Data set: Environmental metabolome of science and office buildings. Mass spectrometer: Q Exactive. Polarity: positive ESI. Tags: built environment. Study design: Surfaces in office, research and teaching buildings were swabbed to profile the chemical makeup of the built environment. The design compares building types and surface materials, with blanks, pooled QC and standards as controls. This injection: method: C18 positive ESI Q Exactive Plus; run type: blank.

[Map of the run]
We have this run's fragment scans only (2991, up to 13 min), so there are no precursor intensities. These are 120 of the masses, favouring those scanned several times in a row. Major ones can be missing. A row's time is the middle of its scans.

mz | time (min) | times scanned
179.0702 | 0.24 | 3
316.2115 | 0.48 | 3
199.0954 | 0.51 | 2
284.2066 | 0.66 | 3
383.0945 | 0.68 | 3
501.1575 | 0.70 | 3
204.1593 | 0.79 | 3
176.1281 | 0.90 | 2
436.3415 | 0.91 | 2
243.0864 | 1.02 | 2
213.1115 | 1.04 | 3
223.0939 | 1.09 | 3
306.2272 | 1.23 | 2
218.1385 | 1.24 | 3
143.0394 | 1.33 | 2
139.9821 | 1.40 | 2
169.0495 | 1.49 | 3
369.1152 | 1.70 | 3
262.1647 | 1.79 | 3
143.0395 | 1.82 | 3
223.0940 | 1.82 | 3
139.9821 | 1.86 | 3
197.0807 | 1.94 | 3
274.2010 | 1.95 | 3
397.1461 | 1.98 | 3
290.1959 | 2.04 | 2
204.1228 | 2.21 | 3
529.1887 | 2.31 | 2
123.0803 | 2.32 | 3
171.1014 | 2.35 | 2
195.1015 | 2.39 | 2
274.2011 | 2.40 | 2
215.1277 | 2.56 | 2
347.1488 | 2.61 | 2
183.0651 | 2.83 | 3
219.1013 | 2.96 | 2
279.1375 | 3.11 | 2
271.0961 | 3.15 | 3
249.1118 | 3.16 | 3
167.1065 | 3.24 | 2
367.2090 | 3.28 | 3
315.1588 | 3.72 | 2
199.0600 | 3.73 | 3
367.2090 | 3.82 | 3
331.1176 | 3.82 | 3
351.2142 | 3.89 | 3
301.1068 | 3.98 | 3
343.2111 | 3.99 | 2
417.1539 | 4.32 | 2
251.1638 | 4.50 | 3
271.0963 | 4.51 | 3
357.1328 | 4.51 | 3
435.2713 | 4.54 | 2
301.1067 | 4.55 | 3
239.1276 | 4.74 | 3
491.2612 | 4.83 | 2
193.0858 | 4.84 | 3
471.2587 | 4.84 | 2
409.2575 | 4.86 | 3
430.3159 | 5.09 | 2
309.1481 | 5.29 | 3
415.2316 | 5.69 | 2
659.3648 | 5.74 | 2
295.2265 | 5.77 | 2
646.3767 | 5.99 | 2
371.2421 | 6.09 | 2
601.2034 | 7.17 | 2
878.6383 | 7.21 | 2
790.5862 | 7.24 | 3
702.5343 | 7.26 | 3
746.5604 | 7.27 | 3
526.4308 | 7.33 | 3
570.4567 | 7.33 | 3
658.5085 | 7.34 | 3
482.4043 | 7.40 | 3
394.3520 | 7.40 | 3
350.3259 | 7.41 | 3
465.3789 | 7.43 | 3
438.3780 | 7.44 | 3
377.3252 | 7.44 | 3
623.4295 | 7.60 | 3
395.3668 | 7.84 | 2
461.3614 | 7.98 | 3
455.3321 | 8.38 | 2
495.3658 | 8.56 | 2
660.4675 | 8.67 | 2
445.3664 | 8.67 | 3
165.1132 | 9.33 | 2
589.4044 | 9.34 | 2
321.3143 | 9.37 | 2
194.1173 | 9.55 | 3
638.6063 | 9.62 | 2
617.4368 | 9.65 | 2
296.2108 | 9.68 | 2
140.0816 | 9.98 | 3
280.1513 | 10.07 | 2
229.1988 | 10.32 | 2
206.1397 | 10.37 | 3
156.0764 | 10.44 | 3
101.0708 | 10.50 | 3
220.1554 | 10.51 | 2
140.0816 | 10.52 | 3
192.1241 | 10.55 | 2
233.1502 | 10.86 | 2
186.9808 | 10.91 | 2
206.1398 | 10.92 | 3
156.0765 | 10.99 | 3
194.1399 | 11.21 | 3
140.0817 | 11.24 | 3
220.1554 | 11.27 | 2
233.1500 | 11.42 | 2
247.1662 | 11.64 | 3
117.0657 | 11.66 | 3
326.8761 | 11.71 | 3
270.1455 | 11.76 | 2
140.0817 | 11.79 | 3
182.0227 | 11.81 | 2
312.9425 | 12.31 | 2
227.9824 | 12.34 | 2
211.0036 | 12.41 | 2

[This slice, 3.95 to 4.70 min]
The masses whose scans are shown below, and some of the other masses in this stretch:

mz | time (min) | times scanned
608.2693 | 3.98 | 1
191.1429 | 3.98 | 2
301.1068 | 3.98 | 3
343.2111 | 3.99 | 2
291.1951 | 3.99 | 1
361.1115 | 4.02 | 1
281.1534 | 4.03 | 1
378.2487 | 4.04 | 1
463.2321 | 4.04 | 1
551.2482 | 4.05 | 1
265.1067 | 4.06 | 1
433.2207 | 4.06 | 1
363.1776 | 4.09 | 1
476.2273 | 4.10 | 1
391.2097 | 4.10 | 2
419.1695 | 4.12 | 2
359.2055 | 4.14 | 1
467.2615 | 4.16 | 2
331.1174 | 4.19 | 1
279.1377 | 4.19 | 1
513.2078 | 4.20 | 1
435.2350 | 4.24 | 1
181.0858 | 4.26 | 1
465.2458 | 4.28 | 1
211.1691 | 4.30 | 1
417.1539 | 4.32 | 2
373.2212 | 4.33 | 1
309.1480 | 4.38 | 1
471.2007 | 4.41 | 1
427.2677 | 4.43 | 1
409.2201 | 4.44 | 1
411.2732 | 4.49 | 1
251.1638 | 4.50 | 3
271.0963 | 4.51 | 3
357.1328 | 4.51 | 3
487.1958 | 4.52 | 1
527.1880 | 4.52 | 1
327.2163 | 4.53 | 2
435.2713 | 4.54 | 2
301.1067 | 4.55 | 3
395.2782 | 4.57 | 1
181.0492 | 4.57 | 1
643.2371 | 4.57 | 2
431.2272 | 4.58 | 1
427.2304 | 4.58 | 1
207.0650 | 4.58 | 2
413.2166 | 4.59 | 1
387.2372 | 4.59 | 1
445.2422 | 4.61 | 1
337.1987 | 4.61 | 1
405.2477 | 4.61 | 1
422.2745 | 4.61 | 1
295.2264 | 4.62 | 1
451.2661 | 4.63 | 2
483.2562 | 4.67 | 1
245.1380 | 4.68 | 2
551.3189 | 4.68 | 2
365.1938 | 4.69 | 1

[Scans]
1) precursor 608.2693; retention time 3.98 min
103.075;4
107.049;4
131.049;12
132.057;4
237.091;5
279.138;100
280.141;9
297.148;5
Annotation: Ion formula probably C30H42NO12+. (p = 0.59).
Peak formulas, by exact mass:
- 103.075 C5H11O2+
- 107.049 C7H7O+
- 131.049 C9H7O+
- 237.091 C16H13O2+
- 279.138 C19H19O2+
- 297.148 C19H21O3+

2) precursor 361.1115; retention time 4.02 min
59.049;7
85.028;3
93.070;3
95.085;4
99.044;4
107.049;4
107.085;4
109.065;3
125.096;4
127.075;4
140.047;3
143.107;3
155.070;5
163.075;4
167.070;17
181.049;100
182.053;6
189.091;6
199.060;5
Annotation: Likely formula C15H20O10 ([M+H]+, ion C15H21O10+). (p = 0.79).
Peak formulas, by exact mass:
- 59.049 C3H7O+
- 99.044 C5H7O2+
- 107.085 C8H11+
- 155.070 C8H11O3+
- 163.075 C10H11O2+
- 167.070 C9H11O3+
- 181.049 C9H9O4+
- 189.091 C12H13O2+
- 199.060 C9H11O5+
Structure candidates for C15H20O10 [M+H]+, most likely first:
- COc1cc(C(=O)OCC2OC(O)C(O)C(O)C2O)cc(OC)c1O: 0.25
- Benzoic acid + 1O, 2MeO, O-Hex, COc1cc(C(=O)OC2OC(CO)C(O)C(O)C2O)cc(OC)c1O: 0.04
- something else: 0.71

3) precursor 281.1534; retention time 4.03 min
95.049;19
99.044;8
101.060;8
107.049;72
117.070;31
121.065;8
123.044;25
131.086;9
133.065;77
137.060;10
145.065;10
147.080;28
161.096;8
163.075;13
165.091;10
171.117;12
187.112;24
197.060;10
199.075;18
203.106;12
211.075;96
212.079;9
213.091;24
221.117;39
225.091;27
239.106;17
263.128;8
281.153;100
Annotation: Likely formula C19H20O2 ([M+H]+, ion C19H21O2+). (p = 0.82).
Peak formulas, by exact mass:
- 95.049 C6H7O+
- 99.044 C5H7O2+
- 101.060 C5H9O2+
- 107.049 C7H7O+
- 117.070 C9H9+
- 121.065 C8H9O+
- 123.044 C7H7O2+
- 131.086 C10H11+
- 133.065 C9H9O+
- 137.060 C8H9O2+
- 145.065 C10H9O+
- 147.080 C10H11O+
- 161.096 C11H13O+
- 163.075 C10H11O2+
- 165.091 C10H13O2+
- 171.117 C13H15+
- 187.112 C13H15O+ (loss of C6H6O)
- 197.060 C13H9O2+ (loss of C6H12)
- 199.075 C13H11O2+ (loss of C6H10)
- 203.106 C13H15O2+ (loss of C6H6)
- 211.075 C14H11O2+ (loss of C5H10)
- 213.091 C14H13O2+ (loss of C5H8)
- 225.091 C15H13O2+ (loss of C4H8)
- 239.106 C16H15O2+ (loss of C3H6)
- 281.153 C19H21O2+ (precursor)
Structure candidates for C19H20O2 [M+H]+, most likely first:
- Oc1ccc2cc1Oc1ccc(cc1)CCCC=CCC2: 0.27
- something else: 0.73

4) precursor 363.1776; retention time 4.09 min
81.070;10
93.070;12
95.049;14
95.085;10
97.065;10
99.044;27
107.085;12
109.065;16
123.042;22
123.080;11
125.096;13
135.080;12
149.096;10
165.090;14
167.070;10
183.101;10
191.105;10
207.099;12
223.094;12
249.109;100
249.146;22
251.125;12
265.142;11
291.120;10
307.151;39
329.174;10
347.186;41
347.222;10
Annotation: Ion formula probably C18H28NaO6+. This ion alone may not settle the call. (p = 0.65).
Peak formulas, by exact mass:
- 81.070 C6H9+
- 93.070 C7H9+
- 95.049 C6H7O+
- 95.085 C7H11+
- 97.065 C6H9O+
- 99.044 C5H7O2+
- 107.085 C8H11+
- 109.065 C7H9O+
- 123.042 C5H8NaO2+
- 135.080 C9H11O+
- 149.096 C10H13O+
- 165.090 C10H13O2+
- 167.070 C9H11O3+
- 183.101 C10H15O3+
- 207.099 C10H16NaO3+
- 223.094 C10H16NaO4+
- 249.109 C12H18NaO4+
- 249.146 C13H22NaO3+
- 251.125 C12H20NaO4+
- 265.142 C13H22NaO4+ (loss of C5H6O2)
- 291.120 C14H20NaO5+ (loss of C4H8O)
- 307.151 C15H24NaO5+ (loss of C3H4O)

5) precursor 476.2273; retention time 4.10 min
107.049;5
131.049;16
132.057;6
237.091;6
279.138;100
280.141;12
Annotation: Ion formula probably C25H34NO8+. (p = 0.51).
Peak formulas, by exact mass:
- 107.049 C7H7O+
- 131.049 C9H7O+
- 237.091 C16H13O2+
- 279.138 C19H19O2+

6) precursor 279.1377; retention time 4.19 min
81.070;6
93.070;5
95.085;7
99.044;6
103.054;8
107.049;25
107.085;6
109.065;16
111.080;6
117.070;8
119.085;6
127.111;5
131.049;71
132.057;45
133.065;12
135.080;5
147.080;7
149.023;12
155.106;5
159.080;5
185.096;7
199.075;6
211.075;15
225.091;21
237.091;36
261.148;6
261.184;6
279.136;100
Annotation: Ion formula probably C19H19O2+. (p = 0.68).
Peak formulas, by exact mass:
- 81.070 C6H9+
- 93.070 C7H9+
- 95.085 C7H11+
- 99.044 C5H7O2+
- 103.054 C8H7+
- 107.049 C7H7O+
- 107.085 C8H11+
- 109.065 C7H9O+
- 111.080 C7H11O+
- 117.070 C9H9+
- 119.085 C9H11+
- 131.049 C9H7O+
- 132.057 C9H8O+•
- 133.065 C9H9O+
- 135.080 C9H11O+
- 147.080 C10H11O+
- 159.080 C11H11O+
- 185.096 C13H13O+ (loss of C6H6O)
- 199.075 C13H11O2+ (loss of C6H8)
- 211.075 C14H11O2+ (loss of C5H8)
- 225.091 C15H13O2+ (loss of C4H6)
- 237.091 C16H13O2+ (loss of C3H6)
- 279.136 C19H19O2+ (precursor)

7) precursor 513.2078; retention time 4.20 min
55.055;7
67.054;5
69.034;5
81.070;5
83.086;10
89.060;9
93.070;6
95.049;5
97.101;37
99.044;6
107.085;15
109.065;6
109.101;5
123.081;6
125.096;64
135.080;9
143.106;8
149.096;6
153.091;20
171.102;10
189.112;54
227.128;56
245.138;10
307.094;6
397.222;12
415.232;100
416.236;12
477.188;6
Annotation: A weak lead: PA 18:2;O4, C21H37O12P, [M+H]+. (p = 0.85).
Peak formulas, by exact mass:
- 55.055 C4H7+
- 67.054 C5H7+
- 69.034 C4H5O+
- 81.070 C6H9+
- 83.086 C6H11+
- 89.060 C4H9O2+
- 93.070 C7H9+
- 95.049 C6H7O+
- 97.101 C7H13+
- 99.044 C5H7O2+
- 107.085 C8H11+
- 109.065 C7H9O+
- 109.101 C8H13+
- 135.080 C9H11O+
- 143.106 C8H15O2+
- 149.096 C10H13O+
- 153.091 C9H13O2+
- 171.102 C9H15O3+
- 189.112 C9H17O4+
- 227.128 C12H19O4+
- 245.138 C12H21O5+
- 307.094 C12H20O7P+
- 415.232 C21H35O8+ (loss of H3PO4)
- 477.188 C21H34O10P+ (loss of 2 H2O)

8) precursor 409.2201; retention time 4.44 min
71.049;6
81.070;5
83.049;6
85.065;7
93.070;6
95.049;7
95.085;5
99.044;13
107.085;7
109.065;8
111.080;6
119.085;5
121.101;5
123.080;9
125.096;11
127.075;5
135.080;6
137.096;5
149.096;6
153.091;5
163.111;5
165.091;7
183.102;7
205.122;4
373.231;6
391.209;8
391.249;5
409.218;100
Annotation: Likely formula C20H34O7 ([M+Na]+, ion C20H34NaO7+). (p = 0.83).
Peak formulas, by exact mass:
- 71.049 C4H7O+
- 81.070 C6H9+
- 83.049 C5H7O+
- 85.065 C5H9O+
- 93.070 C7H9+
- 95.049 C6H7O+
- 95.085 C7H11+
- 99.044 C5H7O2+
- 107.085 C8H11+
- 109.065 C7H9O+
- 111.080 C7H11O+
- 119.085 C9H11+
- 127.075 C7H11O2+
- 135.080 C9H11O+
- 137.096 C9H13O+
- 149.096 C10H13O+
- 153.091 C9H13O2+
- 163.111 C11H15O+
- 165.091 C10H13O2+
- 183.102 C10H15O3+
- 205.122 C13H17O2+
- 391.209 C20H32NaO6+ (loss of H2O)
- 409.218 C20H34NaO7+ (precursor)

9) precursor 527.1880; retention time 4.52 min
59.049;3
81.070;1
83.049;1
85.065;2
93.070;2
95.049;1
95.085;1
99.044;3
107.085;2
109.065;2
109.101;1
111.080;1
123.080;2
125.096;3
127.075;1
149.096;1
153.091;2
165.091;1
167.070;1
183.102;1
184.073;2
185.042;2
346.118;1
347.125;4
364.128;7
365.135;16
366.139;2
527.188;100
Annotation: Likely formula C26H32O10 ([M+Na]+, ion C26H32NaO10+). (p = 0.97).
Peak formulas, by exact mass:
- 59.049 C3H7O+
- 81.070 C6H9+
- 83.049 C5H7O+
- 85.065 C5H9O+
- 93.070 C7H9+
- 95.049 C6H7O+
- 95.085 C7H11+
- 99.044 C5H7O2+
- 107.085 C8H11+
- 109.065 C7H9O+
- 109.101 C8H13+
- 111.080 C7H11O+
- 127.075 C7H11O2+
- 149.096 C10H13O+
- 153.091 C9H13O2+
- 165.091 C10H13O2+
- 167.070 C9H11O3+
- 183.102 C10H15O3+
- 185.042 C6H10NaO5+
- 347.125 C20H20NaO4+
- 364.128 C20H21NaO5+•
- 365.135 C20H22NaO5+
- 527.188 C26H32NaO10+ (precursor)

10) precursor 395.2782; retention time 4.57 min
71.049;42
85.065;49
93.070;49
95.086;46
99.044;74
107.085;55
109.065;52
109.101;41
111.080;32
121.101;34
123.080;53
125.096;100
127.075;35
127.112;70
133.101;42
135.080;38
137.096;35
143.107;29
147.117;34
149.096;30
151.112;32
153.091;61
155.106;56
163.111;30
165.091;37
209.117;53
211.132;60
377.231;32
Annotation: Composition C23H39O5+; not identified further. A better scan would help confirm this. (p = 0.92).
Peak formulas, by exact mass:
- 71.049 C4H7O+
- 85.065 C5H9O+
- 93.070 C7H9+
- 95.086 C7H11+
- 99.044 C5H7O2+
- 107.085 C8H11+
- 109.065 C7H9O+
- 109.101 C8H13+
- 111.080 C7H11O+
- 127.075 C7H11O2+
- 127.112 C8H15O+
- 133.101 C10H13+
- 135.080 C9H11O+
- 137.096 C9H13O+
- 143.107 C8H15O2+
- 147.117 C11H15+
- 149.096 C10H13O+
- 151.112 C10H15O+
- 153.091 C9H13O2+
- 155.106 C9H15O2+
- 163.111 C11H15O+
- 165.091 C10H13O2+
- 209.117 C12H17O3+
- 211.132 C12H19O3+

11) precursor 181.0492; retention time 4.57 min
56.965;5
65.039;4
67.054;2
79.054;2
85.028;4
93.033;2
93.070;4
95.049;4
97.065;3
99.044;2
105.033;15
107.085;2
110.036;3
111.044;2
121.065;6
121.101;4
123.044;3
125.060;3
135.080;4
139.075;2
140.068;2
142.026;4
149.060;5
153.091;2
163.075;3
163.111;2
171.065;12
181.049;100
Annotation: Composition C9H9O4+; not identified further. Possibly formed in the source. (p = 1.00).
Peak formulas, by exact mass:
- 65.039 C5H5+
- 67.054 C5H7+
- 79.054 C6H7+
- 85.028 C4H5O2+ (loss of C5H4O2)
- 93.033 C6H5O+ (loss of C3H4O3)
- 93.070 C7H9+ (loss of C2O4)
- 95.049 C6H7O+ (loss of C3H2O3)
- 97.065 C6H9O+ (loss of C3O3)
- 99.044 C5H7O2+ (loss of C4H2O2)
- 105.033 C7H5O+ (loss of C2H4O3)
- 110.036 C6H6O2+•
- 111.044 C6H7O2+ (loss of C3H2O2)
- 123.044 C7H7O2+ (loss of C2H2O2)
- 125.060 C7H9O2+ (loss of C2O2)
- 142.026 C6H6O4+•
- 181.049 C9H9O4+ (precursor)

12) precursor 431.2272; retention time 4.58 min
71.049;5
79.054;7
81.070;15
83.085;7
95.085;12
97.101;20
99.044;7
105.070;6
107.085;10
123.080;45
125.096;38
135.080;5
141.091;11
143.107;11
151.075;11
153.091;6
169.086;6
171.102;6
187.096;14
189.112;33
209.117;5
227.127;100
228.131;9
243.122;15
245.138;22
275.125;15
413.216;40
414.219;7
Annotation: Composition C21H35O9+; not identified further. (p = 0.96).
Peak formulas, by exact mass:
- 71.049 C4H7O+
- 79.054 C6H7+
- 81.070 C6H9+
- 83.085 C6H11+
- 95.085 C7H11+
- 97.101 C7H13+
- 99.044 C5H7O2+
- 105.070 C8H9+
- 107.085 C8H11+
- 135.080 C9H11O+
- 141.091 C8H13O2+
- 143.107 C8H15O2+
- 151.075 C9H11O2+
- 153.091 C9H13O2+
- 169.086 C9H13O3+
- 171.102 C9H15O3+
- 187.096 C9H15O4+
- 189.112 C9H17O4+
- 209.117 C12H17O3+
- 227.127 C12H19O4+
- 243.122 C12H19O5+
- 245.138 C12H21O5+
- 413.216 C21H33O8+ (loss of H2O)

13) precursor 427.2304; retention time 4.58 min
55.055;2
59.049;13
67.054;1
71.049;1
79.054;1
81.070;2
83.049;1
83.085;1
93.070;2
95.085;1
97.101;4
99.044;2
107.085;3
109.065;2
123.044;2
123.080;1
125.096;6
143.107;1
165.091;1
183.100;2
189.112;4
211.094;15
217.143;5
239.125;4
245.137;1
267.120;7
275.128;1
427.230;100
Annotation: Ion formula probably C20H36NaO8+.
Peak formulas, by exact mass:
- 55.055 C4H7+
- 59.049 C3H7O+
- 67.054 C5H7+
- 71.049 C4H7O+
- 79.054 C6H7+
- 81.070 C6H9+
- 83.049 C5H7O+
- 83.085 C6H11+
- 93.070 C7H9+
- 95.085 C7H11+
- 97.101 C7H13+
- 99.044 C5H7O2+
- 107.085 C8H11+
- 109.065 C7H9O+
- 123.044 C7H7O2+
- 143.107 C8H15O2+
- 165.091 C10H13O2+
- 189.112 C9H17O4+
- 211.094 C9H16NaO4+
- 217.143 C11H21O4+
- 239.125 C11H20NaO4+
- 267.120 C12H20NaO5+
- 427.230 C20H36NaO8+ (precursor)

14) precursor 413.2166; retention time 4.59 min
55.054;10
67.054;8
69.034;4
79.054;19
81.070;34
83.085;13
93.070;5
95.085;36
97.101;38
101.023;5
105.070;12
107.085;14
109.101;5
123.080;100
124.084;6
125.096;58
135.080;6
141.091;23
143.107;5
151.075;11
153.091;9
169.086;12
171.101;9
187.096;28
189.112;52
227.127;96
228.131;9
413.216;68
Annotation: Composition C21H33O8+; not identified further. This ion alone may not settle the call. (p = 0.94).
Peak formulas, by exact mass:
- 55.054 C4H7+
- 67.054 C5H7+
- 69.034 C4H5O+
- 79.054 C6H7+
- 81.070 C6H9+
- 83.085 C6H11+
- 93.070 C7H9+
- 95.085 C7H11+
- 97.101 C7H13+
- 101.023 C4H5O3+
- 105.070 C8H9+
- 107.085 C8H11+
- 109.101 C8H13+
- 135.080 C9H11O+
- 141.091 C8H13O2+
- 143.107 C8H15O2+
- 151.075 C9H11O2+
- 153.091 C9H13O2+
- 169.086 C9H13O3+
- 171.101 C9H15O3+
- 187.096 C9H15O4+
- 189.112 C9H17O4+
- 227.127 C12H19O4+
- 413.216 C21H33O8+ (precursor)

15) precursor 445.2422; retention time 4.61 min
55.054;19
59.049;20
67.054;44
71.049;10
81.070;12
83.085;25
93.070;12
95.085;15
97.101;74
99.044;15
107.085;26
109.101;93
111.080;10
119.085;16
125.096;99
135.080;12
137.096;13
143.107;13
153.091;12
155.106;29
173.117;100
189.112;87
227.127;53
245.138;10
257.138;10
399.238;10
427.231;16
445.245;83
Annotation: Ion formula probably C22H37O9+. (p = 0.88).
Peak formulas, by exact mass:
- 55.054 C4H7+
- 59.049 C3H7O+
- 67.054 C5H7+
- 71.049 C4H7O+
- 81.070 C6H9+
- 83.085 C6H11+
- 93.070 C7H9+
- 95.085 C7H11+
- 97.101 C7H13+
- 99.044 C5H7O2+
- 107.085 C8H11+
- 109.101 C8H13+
- 111.080 C7H11O+
- 119.085 C9H11+
- 135.080 C9H11O+
- 137.096 C9H13O+
- 143.107 C8H15O2+
- 153.091 C9H13O2+
- 155.106 C9H15O2+
- 173.117 C9H17O3+
- 189.112 C9H17O4+
- 227.127 C12H19O4+
- 245.138 C12H21O5+
- 257.138 C13H21O5+
- 399.238 C21H35O7+ (loss of CH2O2)
- 427.231 C22H35O8+ (loss of H2O)
- 445.245 C22H37O9+ (precursor)

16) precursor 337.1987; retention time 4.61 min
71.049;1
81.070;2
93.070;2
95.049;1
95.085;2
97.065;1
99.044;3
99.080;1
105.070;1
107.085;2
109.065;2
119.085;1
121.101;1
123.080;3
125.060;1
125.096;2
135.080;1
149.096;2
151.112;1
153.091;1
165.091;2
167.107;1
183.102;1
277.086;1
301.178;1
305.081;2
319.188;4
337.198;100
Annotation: Ranked ion formulas (unconfirmed): C17H30NaO5+ 0.28. Losses from the precursor: H2O to 319.188, 2 H2O to 301.178. By mass alone: 167.107 C10H15O2+, 151.112 C10H15O+, 149.096 C10H13O+, 135.080 C9H11O+, 125.060 C7H9O2+, 119.085 C9H11+, 109.065 C7H9O+, 107.085 C8H11+, 105.070 C8H9+, 99.080 C6H11O+, 99.044 C5H7O2+, 97.065 C6H9O+, 95.085 C7H11+, 95.049 C6H7O+, 93.070 C7H9+, 81.070 C6H9+, 71.049 C4H7O+.

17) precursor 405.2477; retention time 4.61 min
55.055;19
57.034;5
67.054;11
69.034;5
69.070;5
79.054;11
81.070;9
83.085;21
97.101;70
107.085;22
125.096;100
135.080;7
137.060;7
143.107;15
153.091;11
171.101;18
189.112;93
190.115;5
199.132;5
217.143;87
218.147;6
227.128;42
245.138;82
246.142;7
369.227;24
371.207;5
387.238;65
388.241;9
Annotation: Ion formula probably C20H37O8+.
Peak formulas, by exact mass:
- 55.055 C4H7+
- 57.034 C3H5O+
- 67.054 C5H7+
- 69.034 C4H5O+
- 69.070 C5H9+
- 79.054 C6H7+
- 81.070 C6H9+
- 83.085 C6H11+
- 97.101 C7H13+
- 107.085 C8H11+
- 135.080 C9H11O+
- 137.060 C8H9O2+
- 143.107 C8H15O2+
- 153.091 C9H13O2+
- 171.101 C9H15O3+
- 189.112 C9H17O4+
- 199.132 C11H19O3+
- 217.143 C11H21O4+
- 227.128 C12H19O4+
- 245.138 C12H21O5+
- 369.227 C20H33O6+ (loss of 2 H2O)
- 371.207 C19H31O7+
- 387.238 C20H35O7+ (loss of H2O)

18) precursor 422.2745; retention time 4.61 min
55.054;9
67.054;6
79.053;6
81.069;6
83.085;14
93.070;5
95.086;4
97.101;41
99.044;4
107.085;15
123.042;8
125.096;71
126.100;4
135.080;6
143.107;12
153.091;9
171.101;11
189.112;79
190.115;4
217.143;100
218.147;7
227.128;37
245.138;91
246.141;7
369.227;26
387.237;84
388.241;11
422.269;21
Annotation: Ion formula probably C20H40NO8+.
Peak formulas, by exact mass:
- 55.054 C4H7+
- 67.054 C5H7+
- 79.053 C6H7+
- 81.069 C6H9+
- 83.085 C6H11+
- 93.070 C7H9+
- 95.086 C7H11+
- 97.101 C7H13+
- 99.044 C5H7O2+
- 107.085 C8H11+
- 135.080 C9H11O+
- 143.107 C8H15O2+
- 153.091 C9H13O2+
- 171.101 C9H15O3+
- 189.112 C9H17O4+
- 217.143 C11H21O4+
- 227.128 C12H19O4+
- 245.138 C12H21O5+
- 369.227 C20H33O6+ (loss of 2 H2O + NH3)
- 387.237 C20H35O7+ (loss of H2O + NH3)

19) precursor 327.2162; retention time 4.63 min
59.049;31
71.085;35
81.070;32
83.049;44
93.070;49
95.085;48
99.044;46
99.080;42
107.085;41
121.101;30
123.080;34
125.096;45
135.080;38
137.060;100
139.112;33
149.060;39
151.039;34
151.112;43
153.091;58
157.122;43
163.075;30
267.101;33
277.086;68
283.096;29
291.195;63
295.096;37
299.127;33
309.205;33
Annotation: Likely formula C18H30O5 ([M+H]+, ion C18H31O5+). (p = 0.87).
Peak formulas, by exact mass:
- 59.049 C3H7O+
- 71.085 C5H11+
- 81.070 C6H9+
- 83.049 C5H7O+
- 93.070 C7H9+
- 95.085 C7H11+
- 99.044 C5H7O2+
- 99.080 C6H11O+
- 107.085 C8H11+
- 135.080 C9H11O+
- 137.060 C8H9O2+
- 139.112 C9H15O+
- 149.060 C9H9O2+
- 151.039 C8H7O3+
- 151.112 C10H15O+
- 153.091 C9H13O2+
- 157.122 C9H17O2+
- 163.075 C10H11O2+
- 291.195 C18H27O3+ (loss of 2 H2O)
- 309.205 C18H29O4+ (loss of H2O)

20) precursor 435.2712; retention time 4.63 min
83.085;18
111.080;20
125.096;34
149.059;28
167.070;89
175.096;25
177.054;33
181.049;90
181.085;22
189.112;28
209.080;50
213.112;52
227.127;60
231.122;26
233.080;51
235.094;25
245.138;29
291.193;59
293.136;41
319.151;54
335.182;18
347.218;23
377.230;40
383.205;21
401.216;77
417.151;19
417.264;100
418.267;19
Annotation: By mass alone: 111.080 C7H11O+, 83.085 C6H11+.

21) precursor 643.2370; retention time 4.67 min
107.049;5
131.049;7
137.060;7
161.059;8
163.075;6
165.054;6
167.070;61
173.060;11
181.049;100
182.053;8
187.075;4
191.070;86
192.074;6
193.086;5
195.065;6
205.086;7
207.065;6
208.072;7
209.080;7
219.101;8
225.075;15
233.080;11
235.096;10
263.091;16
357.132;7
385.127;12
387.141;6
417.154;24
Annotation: Likely formula C33H38O13 ([M+H]+, ion C33H39O13+). (p = 0.88). Likely class: Furanoid lignans.
Peak formulas, by exact mass:
- 107.049 C7H7O+
- 131.049 C9H7O+
- 137.060 C8H9O2+
- 161.059 C10H9O2+
- 163.075 C10H11O2+
- 165.054 C9H9O3+
- 167.070 C9H11O3+
- 173.060 C11H9O2+
- 181.049 C9H9O4+
- 187.075 C12H11O2+
- 191.070 C11H11O3+
- 193.086 C11H13O3+
- 195.065 C10H11O4+
- 205.086 C12H13O3+
- 207.065 C11H11O4+
- 209.080 C11H13O4+
- 219.101 C13H15O3+
- 225.075 C11H13O5+
- 233.080 C13H13O4+
- 235.096 C13H15O4+
- 263.091 C14H15O5+
- 357.132 C20H21O6+
- 385.127 C21H21O7+
- 417.154 C22H25O8+

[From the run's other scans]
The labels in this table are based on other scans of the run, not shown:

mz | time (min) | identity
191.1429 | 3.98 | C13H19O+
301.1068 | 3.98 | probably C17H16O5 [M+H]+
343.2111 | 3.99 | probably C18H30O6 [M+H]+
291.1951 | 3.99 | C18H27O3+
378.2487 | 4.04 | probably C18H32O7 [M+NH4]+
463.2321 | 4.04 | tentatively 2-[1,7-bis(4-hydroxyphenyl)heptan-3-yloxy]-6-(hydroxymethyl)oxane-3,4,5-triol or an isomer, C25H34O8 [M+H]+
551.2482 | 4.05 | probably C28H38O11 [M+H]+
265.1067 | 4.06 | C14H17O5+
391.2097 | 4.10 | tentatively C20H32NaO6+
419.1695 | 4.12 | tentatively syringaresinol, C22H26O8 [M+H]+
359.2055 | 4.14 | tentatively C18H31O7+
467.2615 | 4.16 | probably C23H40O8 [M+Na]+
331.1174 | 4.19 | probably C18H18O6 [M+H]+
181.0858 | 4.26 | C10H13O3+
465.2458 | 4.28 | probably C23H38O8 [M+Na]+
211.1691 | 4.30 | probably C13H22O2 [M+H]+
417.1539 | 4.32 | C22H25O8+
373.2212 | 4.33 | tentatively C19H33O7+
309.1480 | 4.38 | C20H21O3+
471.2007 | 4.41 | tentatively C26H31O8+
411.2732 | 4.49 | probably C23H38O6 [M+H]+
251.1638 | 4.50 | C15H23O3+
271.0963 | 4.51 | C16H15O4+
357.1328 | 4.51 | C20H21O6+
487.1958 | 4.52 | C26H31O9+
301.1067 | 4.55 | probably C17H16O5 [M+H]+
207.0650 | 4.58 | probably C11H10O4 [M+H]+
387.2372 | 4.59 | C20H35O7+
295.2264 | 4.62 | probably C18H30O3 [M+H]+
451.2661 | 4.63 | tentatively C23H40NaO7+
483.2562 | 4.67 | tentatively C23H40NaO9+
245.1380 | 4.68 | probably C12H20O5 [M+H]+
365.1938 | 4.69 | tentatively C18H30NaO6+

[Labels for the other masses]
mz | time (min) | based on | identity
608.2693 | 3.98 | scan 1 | tentatively C30H42NO12+
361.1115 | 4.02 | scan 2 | probably C15H20O10 [M+H]+
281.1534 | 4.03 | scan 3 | probably C19H20O2 [M+H]+
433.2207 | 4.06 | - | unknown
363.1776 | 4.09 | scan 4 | tentatively C18H28NaO6+
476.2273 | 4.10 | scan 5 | tentatively C25H34NO8+
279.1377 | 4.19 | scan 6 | tentatively C19H19O2+
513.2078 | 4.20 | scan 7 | tentatively PA 18:2;O4, C21H37O12P [M+H]+
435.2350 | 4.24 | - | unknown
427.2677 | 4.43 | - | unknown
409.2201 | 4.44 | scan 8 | probably C20H34O7 [M+Na]+
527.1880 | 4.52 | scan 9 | probably C26H32O10 [M+Na]+
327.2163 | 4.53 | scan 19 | probably C18H30O5 [M+H]+
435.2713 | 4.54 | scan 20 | unknown
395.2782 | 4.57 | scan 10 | probably C23H39O5+
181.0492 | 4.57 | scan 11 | C9H9O4+
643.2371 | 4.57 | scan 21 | probably C33H38O13 [M+H]+
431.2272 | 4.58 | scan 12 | C21H35O9+
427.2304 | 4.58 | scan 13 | tentatively C20H36NaO8+
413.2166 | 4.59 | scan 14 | probably C21H33O8+
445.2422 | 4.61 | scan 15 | tentatively C22H37O9+
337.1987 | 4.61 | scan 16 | unknown
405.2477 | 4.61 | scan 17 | tentatively C20H37O8+
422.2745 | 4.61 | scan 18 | tentatively C20H40NO8+
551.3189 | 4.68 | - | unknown